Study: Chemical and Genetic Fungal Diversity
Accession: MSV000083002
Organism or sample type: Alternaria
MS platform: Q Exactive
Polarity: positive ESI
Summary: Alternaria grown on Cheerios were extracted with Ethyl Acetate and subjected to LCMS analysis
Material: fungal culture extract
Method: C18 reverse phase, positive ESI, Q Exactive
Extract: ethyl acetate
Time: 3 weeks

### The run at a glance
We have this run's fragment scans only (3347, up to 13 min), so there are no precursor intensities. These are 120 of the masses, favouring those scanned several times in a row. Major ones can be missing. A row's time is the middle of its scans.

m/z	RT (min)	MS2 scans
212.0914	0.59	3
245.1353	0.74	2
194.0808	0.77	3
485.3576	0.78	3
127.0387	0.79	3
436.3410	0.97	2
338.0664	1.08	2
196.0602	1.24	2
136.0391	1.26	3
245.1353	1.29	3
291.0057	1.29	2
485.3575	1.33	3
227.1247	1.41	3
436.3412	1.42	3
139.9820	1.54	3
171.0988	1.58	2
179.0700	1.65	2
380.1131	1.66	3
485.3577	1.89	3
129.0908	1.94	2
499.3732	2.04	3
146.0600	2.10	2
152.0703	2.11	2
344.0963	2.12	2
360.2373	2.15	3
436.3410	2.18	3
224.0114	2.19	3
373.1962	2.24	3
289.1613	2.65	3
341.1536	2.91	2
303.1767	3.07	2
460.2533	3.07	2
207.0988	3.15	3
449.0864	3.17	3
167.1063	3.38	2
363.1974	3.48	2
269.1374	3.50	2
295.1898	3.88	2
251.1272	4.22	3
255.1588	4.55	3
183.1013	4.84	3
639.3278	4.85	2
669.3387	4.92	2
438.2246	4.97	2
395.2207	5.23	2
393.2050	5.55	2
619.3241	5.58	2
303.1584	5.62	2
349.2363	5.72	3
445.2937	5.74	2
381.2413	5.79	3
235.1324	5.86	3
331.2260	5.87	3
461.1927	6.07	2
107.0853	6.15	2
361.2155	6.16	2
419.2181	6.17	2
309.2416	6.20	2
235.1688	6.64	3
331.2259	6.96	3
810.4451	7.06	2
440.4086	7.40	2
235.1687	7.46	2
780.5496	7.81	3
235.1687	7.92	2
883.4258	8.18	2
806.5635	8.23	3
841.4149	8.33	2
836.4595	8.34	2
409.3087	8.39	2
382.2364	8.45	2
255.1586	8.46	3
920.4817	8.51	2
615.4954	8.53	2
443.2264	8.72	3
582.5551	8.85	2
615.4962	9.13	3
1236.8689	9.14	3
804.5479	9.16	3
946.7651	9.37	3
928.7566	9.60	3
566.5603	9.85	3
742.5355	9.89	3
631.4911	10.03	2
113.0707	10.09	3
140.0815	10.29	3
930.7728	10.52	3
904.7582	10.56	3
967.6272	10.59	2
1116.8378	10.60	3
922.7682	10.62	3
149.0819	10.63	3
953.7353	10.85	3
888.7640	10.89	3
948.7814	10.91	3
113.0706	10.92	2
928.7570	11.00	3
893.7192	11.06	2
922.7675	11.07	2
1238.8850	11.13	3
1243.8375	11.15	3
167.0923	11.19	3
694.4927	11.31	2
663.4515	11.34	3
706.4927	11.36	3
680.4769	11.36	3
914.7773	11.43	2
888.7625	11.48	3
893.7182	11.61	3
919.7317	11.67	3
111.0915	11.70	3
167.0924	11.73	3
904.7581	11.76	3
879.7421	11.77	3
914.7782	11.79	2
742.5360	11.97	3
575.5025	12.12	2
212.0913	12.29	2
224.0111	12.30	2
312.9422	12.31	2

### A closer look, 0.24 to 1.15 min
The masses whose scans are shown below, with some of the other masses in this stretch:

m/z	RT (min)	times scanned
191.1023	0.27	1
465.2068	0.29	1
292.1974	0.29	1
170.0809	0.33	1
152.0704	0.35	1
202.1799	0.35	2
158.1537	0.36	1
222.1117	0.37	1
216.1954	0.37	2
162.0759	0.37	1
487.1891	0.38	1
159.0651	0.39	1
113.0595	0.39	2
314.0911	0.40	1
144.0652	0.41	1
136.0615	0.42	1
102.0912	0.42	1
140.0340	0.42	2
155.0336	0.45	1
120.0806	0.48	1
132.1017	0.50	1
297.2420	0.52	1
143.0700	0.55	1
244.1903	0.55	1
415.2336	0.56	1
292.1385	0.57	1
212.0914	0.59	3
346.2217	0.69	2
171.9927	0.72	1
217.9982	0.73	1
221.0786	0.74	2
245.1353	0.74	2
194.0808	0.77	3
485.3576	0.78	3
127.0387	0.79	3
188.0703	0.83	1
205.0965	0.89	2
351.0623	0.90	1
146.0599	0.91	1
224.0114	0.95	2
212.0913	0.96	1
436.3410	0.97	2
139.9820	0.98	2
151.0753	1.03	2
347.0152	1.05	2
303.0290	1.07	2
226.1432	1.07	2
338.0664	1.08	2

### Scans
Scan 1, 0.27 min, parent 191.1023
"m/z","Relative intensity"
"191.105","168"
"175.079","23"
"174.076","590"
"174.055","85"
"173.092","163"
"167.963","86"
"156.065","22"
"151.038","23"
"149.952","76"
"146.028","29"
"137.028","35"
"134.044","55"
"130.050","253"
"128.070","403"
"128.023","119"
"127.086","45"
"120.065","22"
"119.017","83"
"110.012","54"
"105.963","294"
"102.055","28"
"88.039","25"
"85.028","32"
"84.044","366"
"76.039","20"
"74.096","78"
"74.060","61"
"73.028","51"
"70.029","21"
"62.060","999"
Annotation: Ion C7H15N2O4+, likely [M+H]+ of C7H14N2O4; structure open. (p = 0.99). Likely class: Carboxylic acids and derivatives.
Chance of each structure for C7H14N2O4 [M+H]+:
- n5-(2-hydroxyethyl)-l-glutamine, NC(CCC(=O)NCCO)C(=O)O: 23%
- 2-amino-5-(2-aminoethoxy)-5-oxopentanoic acid, NCCOC(=O)CCC(N)C(=O)O: 9%
- other: 68%
Assigned peaks:
- 62.060 = C2H8NO+
- 73.028 = C3H5O2+
- 74.060 = C3H8NO+
- 74.096 = C4H12N+
- 84.044 = C4H6NO+
- 127.086 = C6H11N2O+ (loss of CH2O2 + H2O)
- 128.070 = C6H10NO2+ (loss of CH5NO2)
- 130.050 = C5H8NO3+ (loss of C2H7NO)
- 134.044 = C4H8NO4+ (loss of C3H7N)
- 173.092 = C7H13N2O3+ (loss of H2O)
- 174.076 = C7H12NO4+ (loss of NH3)
- 191.105 = C7H15N2O4+ (precursor)

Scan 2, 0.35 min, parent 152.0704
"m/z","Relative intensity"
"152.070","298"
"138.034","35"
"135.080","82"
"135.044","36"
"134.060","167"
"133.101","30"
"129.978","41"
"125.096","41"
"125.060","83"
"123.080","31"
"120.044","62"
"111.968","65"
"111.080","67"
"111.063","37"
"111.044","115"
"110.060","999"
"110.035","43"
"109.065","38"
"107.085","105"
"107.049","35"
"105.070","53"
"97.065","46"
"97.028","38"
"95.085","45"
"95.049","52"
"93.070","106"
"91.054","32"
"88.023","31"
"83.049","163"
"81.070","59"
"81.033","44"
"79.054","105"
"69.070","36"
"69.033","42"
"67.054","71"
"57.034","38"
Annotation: The ion is C8H10NO2+. (p = 1.00).
Assigned peaks:
- 67.054 = C5H7+ (loss of C3H3NO2)
- 69.033 = C4H5O+ (loss of C4H5NO)
- 79.054 = C6H7+ (loss of C2H3NO2)
- 81.033 = C5H5O+ (loss of C3H5NO)
- 81.070 = C6H9+ (loss of C2HNO2)
- 83.049 = C5H7O+ (loss of C3H3NO)
- 93.070 = C7H9+ (loss of CHNO2)
- 95.049 = C6H7O+ (loss of C2H3NO)
- 97.065 = C6H9O+ (loss of C2HNO)
- 110.060 = C6H8NO+ (loss of C2H2O)
- 111.044 = C6H7O2+ (loss of C2H3N)
- 120.044 = C7H6NO+ (loss of CH4O)
- 125.060 = C7H9O2+ (loss of HCN)
- 134.060 = C8H8NO+ (loss of H2O)
- 152.070 = C8H10NO2+ (precursor)

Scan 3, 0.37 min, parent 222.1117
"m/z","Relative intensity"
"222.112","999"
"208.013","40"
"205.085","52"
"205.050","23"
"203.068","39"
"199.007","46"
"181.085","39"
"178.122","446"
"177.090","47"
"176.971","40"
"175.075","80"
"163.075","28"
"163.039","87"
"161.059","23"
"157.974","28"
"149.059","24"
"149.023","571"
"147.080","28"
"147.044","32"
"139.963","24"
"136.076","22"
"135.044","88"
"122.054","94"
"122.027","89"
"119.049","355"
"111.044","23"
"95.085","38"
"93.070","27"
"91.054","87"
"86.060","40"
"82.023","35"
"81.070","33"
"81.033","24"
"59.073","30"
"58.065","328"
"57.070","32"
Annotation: The ion is C12H16NO3+. (p = 1.00).
Assigned peaks:
- 57.070 = C4H9+
- 81.033 = C5H5O+
- 81.070 = C6H9+
- 91.054 = C7H7+
- 93.070 = C7H9+
- 95.085 = C7H11+
- 111.044 = C6H7O2+
- 119.049 = C8H7O+
- 135.044 = C8H7O2+ (loss of C4H9NO)
- 147.044 = C9H7O2+ (loss of C3H9NO)
- 147.080 = C10H11O+ (loss of C2H5NO2)
- 149.023 = C8H5O3+ (loss of C4H11N)
- 149.059 = C9H9O2+ (loss of C3H7NO)
- 161.059 = C10H9O2+ (loss of C2H7NO)
- 163.039 = C9H7O3+ (loss of C3H9N)
- 163.075 = C10H11O2+ (loss of C2H5NO)
- 175.075 = C11H11O2+ (loss of CH5NO)
- 177.090 = C11H13O2+ (loss of CH3NO)
- 178.122 = C11H16NO+ (loss of CO2)
- 181.085 = C10H13O3+ (loss of C2H3N)
- 205.085 = C12H13O3+ (loss of NH3)
- 222.112 = C12H16NO3+ (precursor)

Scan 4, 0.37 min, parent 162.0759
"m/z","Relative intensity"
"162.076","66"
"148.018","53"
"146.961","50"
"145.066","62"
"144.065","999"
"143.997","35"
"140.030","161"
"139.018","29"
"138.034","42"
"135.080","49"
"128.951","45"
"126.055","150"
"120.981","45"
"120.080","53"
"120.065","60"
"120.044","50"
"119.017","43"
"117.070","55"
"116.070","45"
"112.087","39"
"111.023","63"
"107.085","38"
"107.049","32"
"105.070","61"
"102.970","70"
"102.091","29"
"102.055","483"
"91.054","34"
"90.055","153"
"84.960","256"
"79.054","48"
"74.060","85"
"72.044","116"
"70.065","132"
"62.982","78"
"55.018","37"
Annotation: Ion C6H12NO4+, likely [M+H]+ of C6H11NO4; structure open. (p = 0.91).
Assigned peaks:
- 70.065 = C4H8N+ (loss of C2H4O4)
- 72.044 = C3H6NO+ (loss of C3H6O3)
- 74.060 = C3H8NO+ (loss of C3H4O3)
- 90.055 = C3H8NO2+ (loss of C3H4O2)
- 102.055 = C4H8NO2+ (loss of C2H4O2)
- 116.070 = C5H10NO2+ (loss of CH2O2)
- 120.065 = C4H10NO3+ (loss of C2H2O)
- 126.055 = C6H8NO2+ (loss of 2 H2O)
- 144.065 = C6H10NO3+ (loss of H2O)
- 162.076 = C6H12NO4+ (precursor)

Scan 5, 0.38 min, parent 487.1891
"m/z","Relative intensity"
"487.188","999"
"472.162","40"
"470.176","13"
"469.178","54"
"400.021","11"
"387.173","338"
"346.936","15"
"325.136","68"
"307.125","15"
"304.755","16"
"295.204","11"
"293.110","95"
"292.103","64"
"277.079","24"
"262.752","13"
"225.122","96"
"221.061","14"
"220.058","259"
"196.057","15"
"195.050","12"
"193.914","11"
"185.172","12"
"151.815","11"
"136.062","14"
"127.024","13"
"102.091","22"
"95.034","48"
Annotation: Ion C19H32N2NaO11+, likely [M+Na]+ of C19H32N2O11; structure open. (p = 0.94).
Assigned peaks:
- 95.034 = C2H7O4+
- 102.091 = C5H12NO+
- 196.057 = C7H11NNaO4+
- 220.058 = C9H11NNaO4+
- 277.079 = C11H14N2NaO5+
- 292.103 = C11H18NO8+
- 293.110 = C12H18N2NaO5+
- 307.125 = C13H20N2NaO5+
- 325.136 = C13H22N2NaO6+
- 387.173 = C15H28N2NaO8+
- 469.178 = C19H30N2NaO10+ (loss of H2O)
- 487.188 = C19H32N2NaO11+ (precursor)

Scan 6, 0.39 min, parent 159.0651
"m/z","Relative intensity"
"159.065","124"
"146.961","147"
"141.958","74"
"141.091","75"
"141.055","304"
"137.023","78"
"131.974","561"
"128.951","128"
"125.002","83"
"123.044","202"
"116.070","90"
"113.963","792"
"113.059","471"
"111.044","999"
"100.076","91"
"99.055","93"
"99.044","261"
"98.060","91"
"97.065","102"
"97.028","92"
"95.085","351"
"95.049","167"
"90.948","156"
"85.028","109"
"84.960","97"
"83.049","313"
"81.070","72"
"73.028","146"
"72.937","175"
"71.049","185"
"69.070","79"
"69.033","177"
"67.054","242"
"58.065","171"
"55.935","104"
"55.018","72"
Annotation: The ion is C7H11O4+. (p = 0.99).
Assigned peaks:
- 55.018 = C3H3O+
- 67.054 = C5H7+ (loss of C2H4O4)
- 69.033 = C4H5O+ (loss of C3H6O3)
- 69.070 = C5H9+ (loss of C2H2O4)
- 71.049 = C4H7O+ (loss of C3H4O3)
- 73.028 = C3H5O2+ (loss of C4H6O2)
- 81.070 = C6H9+ (loss of CH2O4)
- 83.049 = C5H7O+ (loss of C2H4O3)
- 85.028 = C4H5O2+ (loss of C3H6O2)
- 95.049 = C6H7O+ (loss of CH2O2 + H2O)
- 97.028 = C5H5O2+ (loss of C2H6O2)
- 97.065 = C6H9O+ (loss of CH2O3)
- 99.044 = C5H7O2+ (loss of C2H4O2)
- 111.044 = C6H7O2+ (loss of CH4O2)
- 113.059 = C6H9O2+ (loss of CH2O2)
- 123.044 = C7H7O2+ (loss of 2 H2O)
- 141.055 = C7H9O3+ (loss of H2O)
- 159.065 = C7H11O4+ (precursor)

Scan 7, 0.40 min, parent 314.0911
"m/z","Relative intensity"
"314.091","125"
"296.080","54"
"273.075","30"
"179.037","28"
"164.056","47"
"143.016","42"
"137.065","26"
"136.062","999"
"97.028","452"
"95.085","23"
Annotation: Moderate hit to 5'-Deoxy-5'-(methylsulfinyl)adenosine, CS(=O)CC1OC(n2cnc3c(N)ncnc32)C(O)C1O; C11H15N5O4S as [M+H]+. The formula is firmer than the structure. Compound class: Nucleosides, nucleotides, and analogues > 5'-deoxyribonucleosides.
Assigned peaks:
- 97.028 = C5H5O2+
- 136.062 = C5H6N5+
- 143.016 = C6H7O2S+
- 164.056 = C6H6N5O+
- 314.091 = C11H16N5O4S+ (precursor)

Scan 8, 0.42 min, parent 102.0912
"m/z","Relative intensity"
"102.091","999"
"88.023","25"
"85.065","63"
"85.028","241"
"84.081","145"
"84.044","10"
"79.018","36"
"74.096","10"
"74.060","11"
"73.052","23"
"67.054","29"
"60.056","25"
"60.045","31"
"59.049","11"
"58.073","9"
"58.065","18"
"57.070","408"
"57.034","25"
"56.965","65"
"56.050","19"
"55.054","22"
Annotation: The ion is C5H12NO+. Possibly formed in the source. (p = 1.00).
Assigned peaks:
- 55.054 = C4H7+ (loss of CH5NO)
- 56.050 = C3H6N+ (loss of C2H6O)
- 57.034 = C3H5O+ (loss of C2H7N)
- 57.070 = C4H9+ (loss of CH3NO)
- 58.065 = C3H8N+ (loss of C2H4O)
- 60.045 = C2H6NO+ (loss of C3H6)
- 67.054 = C5H7+ (loss of H2O + NH3)
- 84.081 = C5H10N+ (loss of H2O)
- 85.065 = C5H9O+ (loss of NH3)
- 102.091 = C5H12NO+ (precursor)

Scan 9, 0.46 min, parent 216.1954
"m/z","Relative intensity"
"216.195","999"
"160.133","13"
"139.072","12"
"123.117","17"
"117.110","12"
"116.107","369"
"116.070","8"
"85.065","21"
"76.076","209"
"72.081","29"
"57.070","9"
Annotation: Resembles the [M+H]+ spectrum of 4-Hydroxy-1-(2-hydroxyethyl)-2,2,6,6-tetramethylpiperidine (CC1(C)CC(O)CC(C)(C)N1CCO, m/z 202.1802); the precursor differs by +CH2. So [M+H]+ of C12H25NO2. The scaffold is a hypothesis.
Assigned peaks:
- 57.070 = C4H9+
- 72.081 = C4H10N+
- 76.076 = C3H10NO+
- 85.065 = C5H9O+
- 116.107 = C6H14NO+
- 123.117 = C9H15+
- 216.195 = C12H26NO2+ (precursor)

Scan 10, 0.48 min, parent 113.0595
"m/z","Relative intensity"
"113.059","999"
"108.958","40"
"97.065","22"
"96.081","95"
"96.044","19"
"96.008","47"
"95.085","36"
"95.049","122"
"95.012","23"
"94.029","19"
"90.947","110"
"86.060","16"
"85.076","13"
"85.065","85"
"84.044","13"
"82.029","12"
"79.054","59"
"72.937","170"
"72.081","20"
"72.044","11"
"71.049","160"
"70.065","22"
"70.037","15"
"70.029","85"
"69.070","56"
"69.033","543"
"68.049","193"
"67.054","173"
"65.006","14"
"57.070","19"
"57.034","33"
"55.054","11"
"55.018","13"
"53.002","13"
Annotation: The ion is C6H9O2+. (p = 1.00).
Chance of each structure for C6H10O3 [M+H-H2O]+:
- (Hydroxyethyl)methacrylate, C=C(C)C(=O)OCCO: 14%
- other: 86%
Assigned peaks:
- 57.034 = C3H5O+ (loss of C3H4O)
- 67.054 = C5H7+ (loss of CH2O2)
- 69.033 = C4H5O+ (loss of C2H4O)
- 69.070 = C5H9+ (loss of CO2)
- 71.049 = C4H7O+ (loss of C2H2O)
- 85.065 = C5H9O+ (loss of CO)
- 95.049 = C6H7O+ (loss of H2O)
- 113.059 = C6H9O2+ (precursor)

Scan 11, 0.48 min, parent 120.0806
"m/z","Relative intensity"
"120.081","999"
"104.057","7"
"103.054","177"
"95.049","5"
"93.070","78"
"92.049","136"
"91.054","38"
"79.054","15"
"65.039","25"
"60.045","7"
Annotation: The ion is C8H10N+. (p = 1.00).
Assigned peaks:
- 65.039 = C5H5+ (loss of C3H5N)
- 79.054 = C6H7+ (loss of C2H3N)
- 91.054 = C7H7+ (loss of CH3N)
- 92.049 = C6H6N+ (loss of C2H4)
- 93.070 = C7H9+ (loss of HCN)
- 103.054 = C8H7+ (loss of NH3)
- 120.081 = C8H10N+ (precursor)

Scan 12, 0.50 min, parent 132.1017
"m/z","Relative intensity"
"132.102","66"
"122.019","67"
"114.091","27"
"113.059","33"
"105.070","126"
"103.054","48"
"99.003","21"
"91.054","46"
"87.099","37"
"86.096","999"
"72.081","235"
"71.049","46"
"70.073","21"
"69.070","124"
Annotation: Ion C6H14NO2+, likely [M+H]+ of C6H13NO2; structure open. (p = 0.98). Likely class: Carboxylic acids and derivatives.
Chance of each structure for C6H13NO2 [M+H]+:
- Leucine, CC(C)CC(N)C(=O)O: 15%
- Isoleucine, CCC(C)C(N)C(=O)O: 4%
- Norleucine, CCCCC(N)C(=O)O: 4%
- other: 77%
Assigned peaks:
- 69.070 = C5H9+ (loss of CH5NO2)
- 71.049 = C4H7O+ (loss of C2H7NO)
- 72.081 = C4H10N+ (loss of C2H4O2)
- 86.096 = C5H12N+ (loss of CH2O2)
- 132.102 = C6H14NO2+ (precursor)

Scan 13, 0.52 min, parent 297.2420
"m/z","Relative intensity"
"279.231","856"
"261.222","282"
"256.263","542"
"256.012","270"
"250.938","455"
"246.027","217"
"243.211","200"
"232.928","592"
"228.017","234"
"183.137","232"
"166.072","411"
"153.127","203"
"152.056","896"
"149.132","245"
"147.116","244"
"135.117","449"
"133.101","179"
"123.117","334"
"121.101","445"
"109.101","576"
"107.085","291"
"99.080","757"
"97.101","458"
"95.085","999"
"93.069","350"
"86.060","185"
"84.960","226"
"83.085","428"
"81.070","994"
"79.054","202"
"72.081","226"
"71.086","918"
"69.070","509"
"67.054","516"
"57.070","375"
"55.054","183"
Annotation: The ion is C18H33O3+. (p = 1.00).
Assigned peaks:
- 55.054 = C4H7+
- 57.070 = C4H9+
- 67.054 = C5H7+
- 69.070 = C5H9+
- 71.086 = C5H11+
- 79.054 = C6H7+
- 81.070 = C6H9+
- 83.085 = C6H11+
- 93.069 = C7H9+
- 95.085 = C7H11+
- 97.101 = C7H13+
- 99.080 = C6H11O+
- 107.085 = C8H11+
- 109.101 = C8H13+
- 121.101 = C9H13+
- 123.117 = C9H15+
- 133.101 = C10H13+
- 135.117 = C10H15+
- 147.116 = C11H15+
- 149.132 = C11H17+
- 153.127 = C10H17O+
- 183.137 = C11H19O2+
- 243.211 = C18H27+ (loss of 3 H2O)
- 279.231 = C18H31O2+ (loss of H2O)

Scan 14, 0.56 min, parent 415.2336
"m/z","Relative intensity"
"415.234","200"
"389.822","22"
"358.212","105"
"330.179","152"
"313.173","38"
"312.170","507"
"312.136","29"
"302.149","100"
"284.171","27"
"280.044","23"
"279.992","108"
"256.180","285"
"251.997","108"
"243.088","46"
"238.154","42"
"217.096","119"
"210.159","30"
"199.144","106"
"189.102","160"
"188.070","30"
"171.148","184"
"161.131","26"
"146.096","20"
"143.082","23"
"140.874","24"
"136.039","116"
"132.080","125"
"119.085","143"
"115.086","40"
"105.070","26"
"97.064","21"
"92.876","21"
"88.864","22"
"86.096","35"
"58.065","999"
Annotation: C22H30N4O4, [M+H]+: Tentoxin or an isomer (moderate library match). CC(C)CC1NC(=O)C(C)N(C)C(=O)CNC(=O)C(=Cc2ccccc2)N(C)C1=O. Compound class: Carboxylic acids and derivatives.
Assigned peaks:
- 58.065 = C3H8N+
- 86.096 = C5H12N+
- 115.086 = C5H11N2O+
- 132.080 = C9H10N+
- 143.082 = C6H11N2O2+
- 146.096 = C10H12N+
- 171.148 = C9H19N2O+
- 188.070 = C11H10NO2+
- 189.102 = C11H13N2O+
- 199.144 = C10H19N2O2+
- 210.159 = C11H20N3O+
- 217.096 = C12H13N2O2+
- 238.154 = C12H20N3O2+
- 256.180 = C16H22N3+
- 302.149 = C16H20N3O3+
- 312.170 = C18H22N3O2+
- 358.212 = C20H28N3O3+ (loss of C2H3NO)
- 415.234 = C22H31N4O4+ (precursor)

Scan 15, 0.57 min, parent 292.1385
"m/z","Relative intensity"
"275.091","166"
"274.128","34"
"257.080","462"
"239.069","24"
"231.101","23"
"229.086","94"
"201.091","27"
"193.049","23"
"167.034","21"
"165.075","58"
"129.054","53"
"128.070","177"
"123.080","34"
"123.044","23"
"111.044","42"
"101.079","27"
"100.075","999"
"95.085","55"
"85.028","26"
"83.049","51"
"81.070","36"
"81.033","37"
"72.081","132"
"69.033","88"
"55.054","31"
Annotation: The ion is C12H22NO7+. (p = 1.00). Likely class: Carboxylic acids and derivatives.
Assigned peaks:
- 69.033 = C4H5O+
- 72.081 = C4H10N+
- 83.049 = C5H7O+
- 95.085 = C7H11+
- 100.075 = C5H10NO+
- 111.044 = C6H7O2+
- 128.070 = C6H10NO2+
- 129.054 = C6H9O3+
- 165.075 = C6H13O5+

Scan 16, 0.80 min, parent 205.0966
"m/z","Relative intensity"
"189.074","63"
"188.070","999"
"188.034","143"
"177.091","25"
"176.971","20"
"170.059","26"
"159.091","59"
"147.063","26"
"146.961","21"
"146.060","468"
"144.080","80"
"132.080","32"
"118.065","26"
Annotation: [M+H]+, C11H12N2O2, NC(Cc1c[nH]c2ccccc12)C(=O)O, Tryptophan [level 2] Alternative with the same formula: O=C(O)CNCc1c[nH]c2ccccc12. Class: Organoheterocyclic compounds > Indoles and derivatives.
Assigned peaks:
- 118.065 = C8H8N+ (loss of C3H5NO2)
- 132.080 = C9H10N+ (loss of C2H3NO2)
- 144.080 = C10H10N+ (loss of CH3NO2)
- 146.060 = C9H8NO+ (loss of C2H5NO)
- 159.091 = C10H11N2+ (loss of CH2O2)
- 170.059 = C11H8NO+ (loss of H2O + NH3)
- 188.070 = C11H10NO2+ (loss of NH3)

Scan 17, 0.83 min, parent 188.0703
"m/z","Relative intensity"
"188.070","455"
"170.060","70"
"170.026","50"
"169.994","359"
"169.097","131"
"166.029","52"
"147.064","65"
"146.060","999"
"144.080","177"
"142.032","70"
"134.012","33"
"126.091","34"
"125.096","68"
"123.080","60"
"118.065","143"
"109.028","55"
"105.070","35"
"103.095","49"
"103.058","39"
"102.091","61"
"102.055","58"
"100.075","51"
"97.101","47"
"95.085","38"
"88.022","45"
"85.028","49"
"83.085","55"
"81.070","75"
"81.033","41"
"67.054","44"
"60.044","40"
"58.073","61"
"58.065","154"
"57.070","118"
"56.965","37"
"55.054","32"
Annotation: Comes out with scan 16, and together they fit one molecule, C11H12N2O2, as [M+H]+ there and [M+H-NH3]+ here. So this ion is probably C11H10NO2+.
Assigned peaks:
- 67.054 = C5H7+
- 81.033 = C5H5O+
- 85.028 = C4H5O2+
- 109.028 = C6H5O2+ (loss of C5H5N)
- 118.065 = C8H8N+ (loss of C3H2O2)
- 144.080 = C10H10N+ (loss of CO2)
- 146.060 = C9H8NO+ (loss of C2H2O)
- 170.060 = C11H8NO+ (loss of H2O)
- 188.070 = C11H10NO2+ (precursor)

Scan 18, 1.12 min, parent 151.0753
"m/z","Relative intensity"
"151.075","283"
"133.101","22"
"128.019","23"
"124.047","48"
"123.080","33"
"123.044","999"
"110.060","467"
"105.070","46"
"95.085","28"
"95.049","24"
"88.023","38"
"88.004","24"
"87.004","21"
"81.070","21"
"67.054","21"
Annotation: The ion is C9H11O2+. (p = 0.94).
Assigned peaks:
- 105.070 = C8H9+ (loss of CH2O2)
- 123.044 = C7H7O2+ (loss of C2H4)
- 151.075 = C9H11O2+ (precursor)

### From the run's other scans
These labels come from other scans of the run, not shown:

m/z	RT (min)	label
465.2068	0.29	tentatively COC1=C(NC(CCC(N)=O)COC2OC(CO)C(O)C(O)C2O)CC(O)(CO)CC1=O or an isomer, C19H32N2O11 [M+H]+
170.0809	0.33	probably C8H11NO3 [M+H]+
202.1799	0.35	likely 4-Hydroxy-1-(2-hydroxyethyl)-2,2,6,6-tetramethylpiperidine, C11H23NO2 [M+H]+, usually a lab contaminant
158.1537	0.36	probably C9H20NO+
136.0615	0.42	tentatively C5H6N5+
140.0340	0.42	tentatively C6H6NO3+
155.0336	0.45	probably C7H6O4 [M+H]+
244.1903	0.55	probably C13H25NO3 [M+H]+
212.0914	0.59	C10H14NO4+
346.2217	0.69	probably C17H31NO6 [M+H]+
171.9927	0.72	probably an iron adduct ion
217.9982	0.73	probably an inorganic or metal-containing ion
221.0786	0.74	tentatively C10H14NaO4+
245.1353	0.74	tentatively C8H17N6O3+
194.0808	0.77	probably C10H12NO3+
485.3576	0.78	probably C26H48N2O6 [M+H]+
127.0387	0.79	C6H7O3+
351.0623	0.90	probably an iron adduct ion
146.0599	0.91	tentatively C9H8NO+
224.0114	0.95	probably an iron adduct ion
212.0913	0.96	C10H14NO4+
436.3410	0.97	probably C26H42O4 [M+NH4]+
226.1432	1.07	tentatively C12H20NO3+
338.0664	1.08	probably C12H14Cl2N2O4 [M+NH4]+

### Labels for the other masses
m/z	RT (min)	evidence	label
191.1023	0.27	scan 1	probably C7H14N2O4 [M+H]+
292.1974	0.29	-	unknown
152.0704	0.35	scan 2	C8H10NO2+
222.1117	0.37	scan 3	C12H16NO3+
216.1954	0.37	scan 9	probably C12H25NO2 [M+H]+
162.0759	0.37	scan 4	probably C6H11NO4 [M+H]+
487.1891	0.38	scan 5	probably C19H32N2O11 [M+Na]+
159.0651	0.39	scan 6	C7H11O4+
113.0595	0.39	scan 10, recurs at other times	C6H9O2+ (perhaps background, or a peak's tail)
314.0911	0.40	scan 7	tentatively 5'-Deoxy-5'-(methylsulfinyl)adenosine or an isomer, C11H15N5O4S [M+H]+
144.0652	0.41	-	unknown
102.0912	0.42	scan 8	C5H12NO+
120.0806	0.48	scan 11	C8H10N+
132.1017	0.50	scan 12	probably C6H13NO2 [M+H]+
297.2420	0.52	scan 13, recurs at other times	C18H33O3+ (perhaps background, or a peak's tail)
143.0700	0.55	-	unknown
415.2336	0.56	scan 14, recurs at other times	tentatively Tentoxin or an isomer, C22H30N4O4 [M+H]+ (perhaps background, or a peak's tail)
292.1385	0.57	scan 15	C12H22NO7+
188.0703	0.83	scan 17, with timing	probably [M+H-NH3]+ of the molecule that gives 205.0965 (putatively Tryptophan or an isomer)
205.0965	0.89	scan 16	putatively Tryptophan or an isomer, C11H12N2O2 [M+H]+
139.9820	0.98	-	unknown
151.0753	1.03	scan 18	C9H11O2+
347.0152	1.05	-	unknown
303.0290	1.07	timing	probably [M+H-H2O]+ of the molecule that gives 338.0664 (C12H14Cl2N2O4)

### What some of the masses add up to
- At 0.89 min, 2 masses probably come from one molecule, putatively Tryptophan or an isomer (C11H12N2O2): 205.0965 [M+H]+ and 188.0703 [M+H-NH3]+.
- At 1.08 min, 2 masses probably come from one molecule, C12H14Cl2N2O4: 338.0664 [M+NH4]+ and 303.0290 [M+H-H2O]+.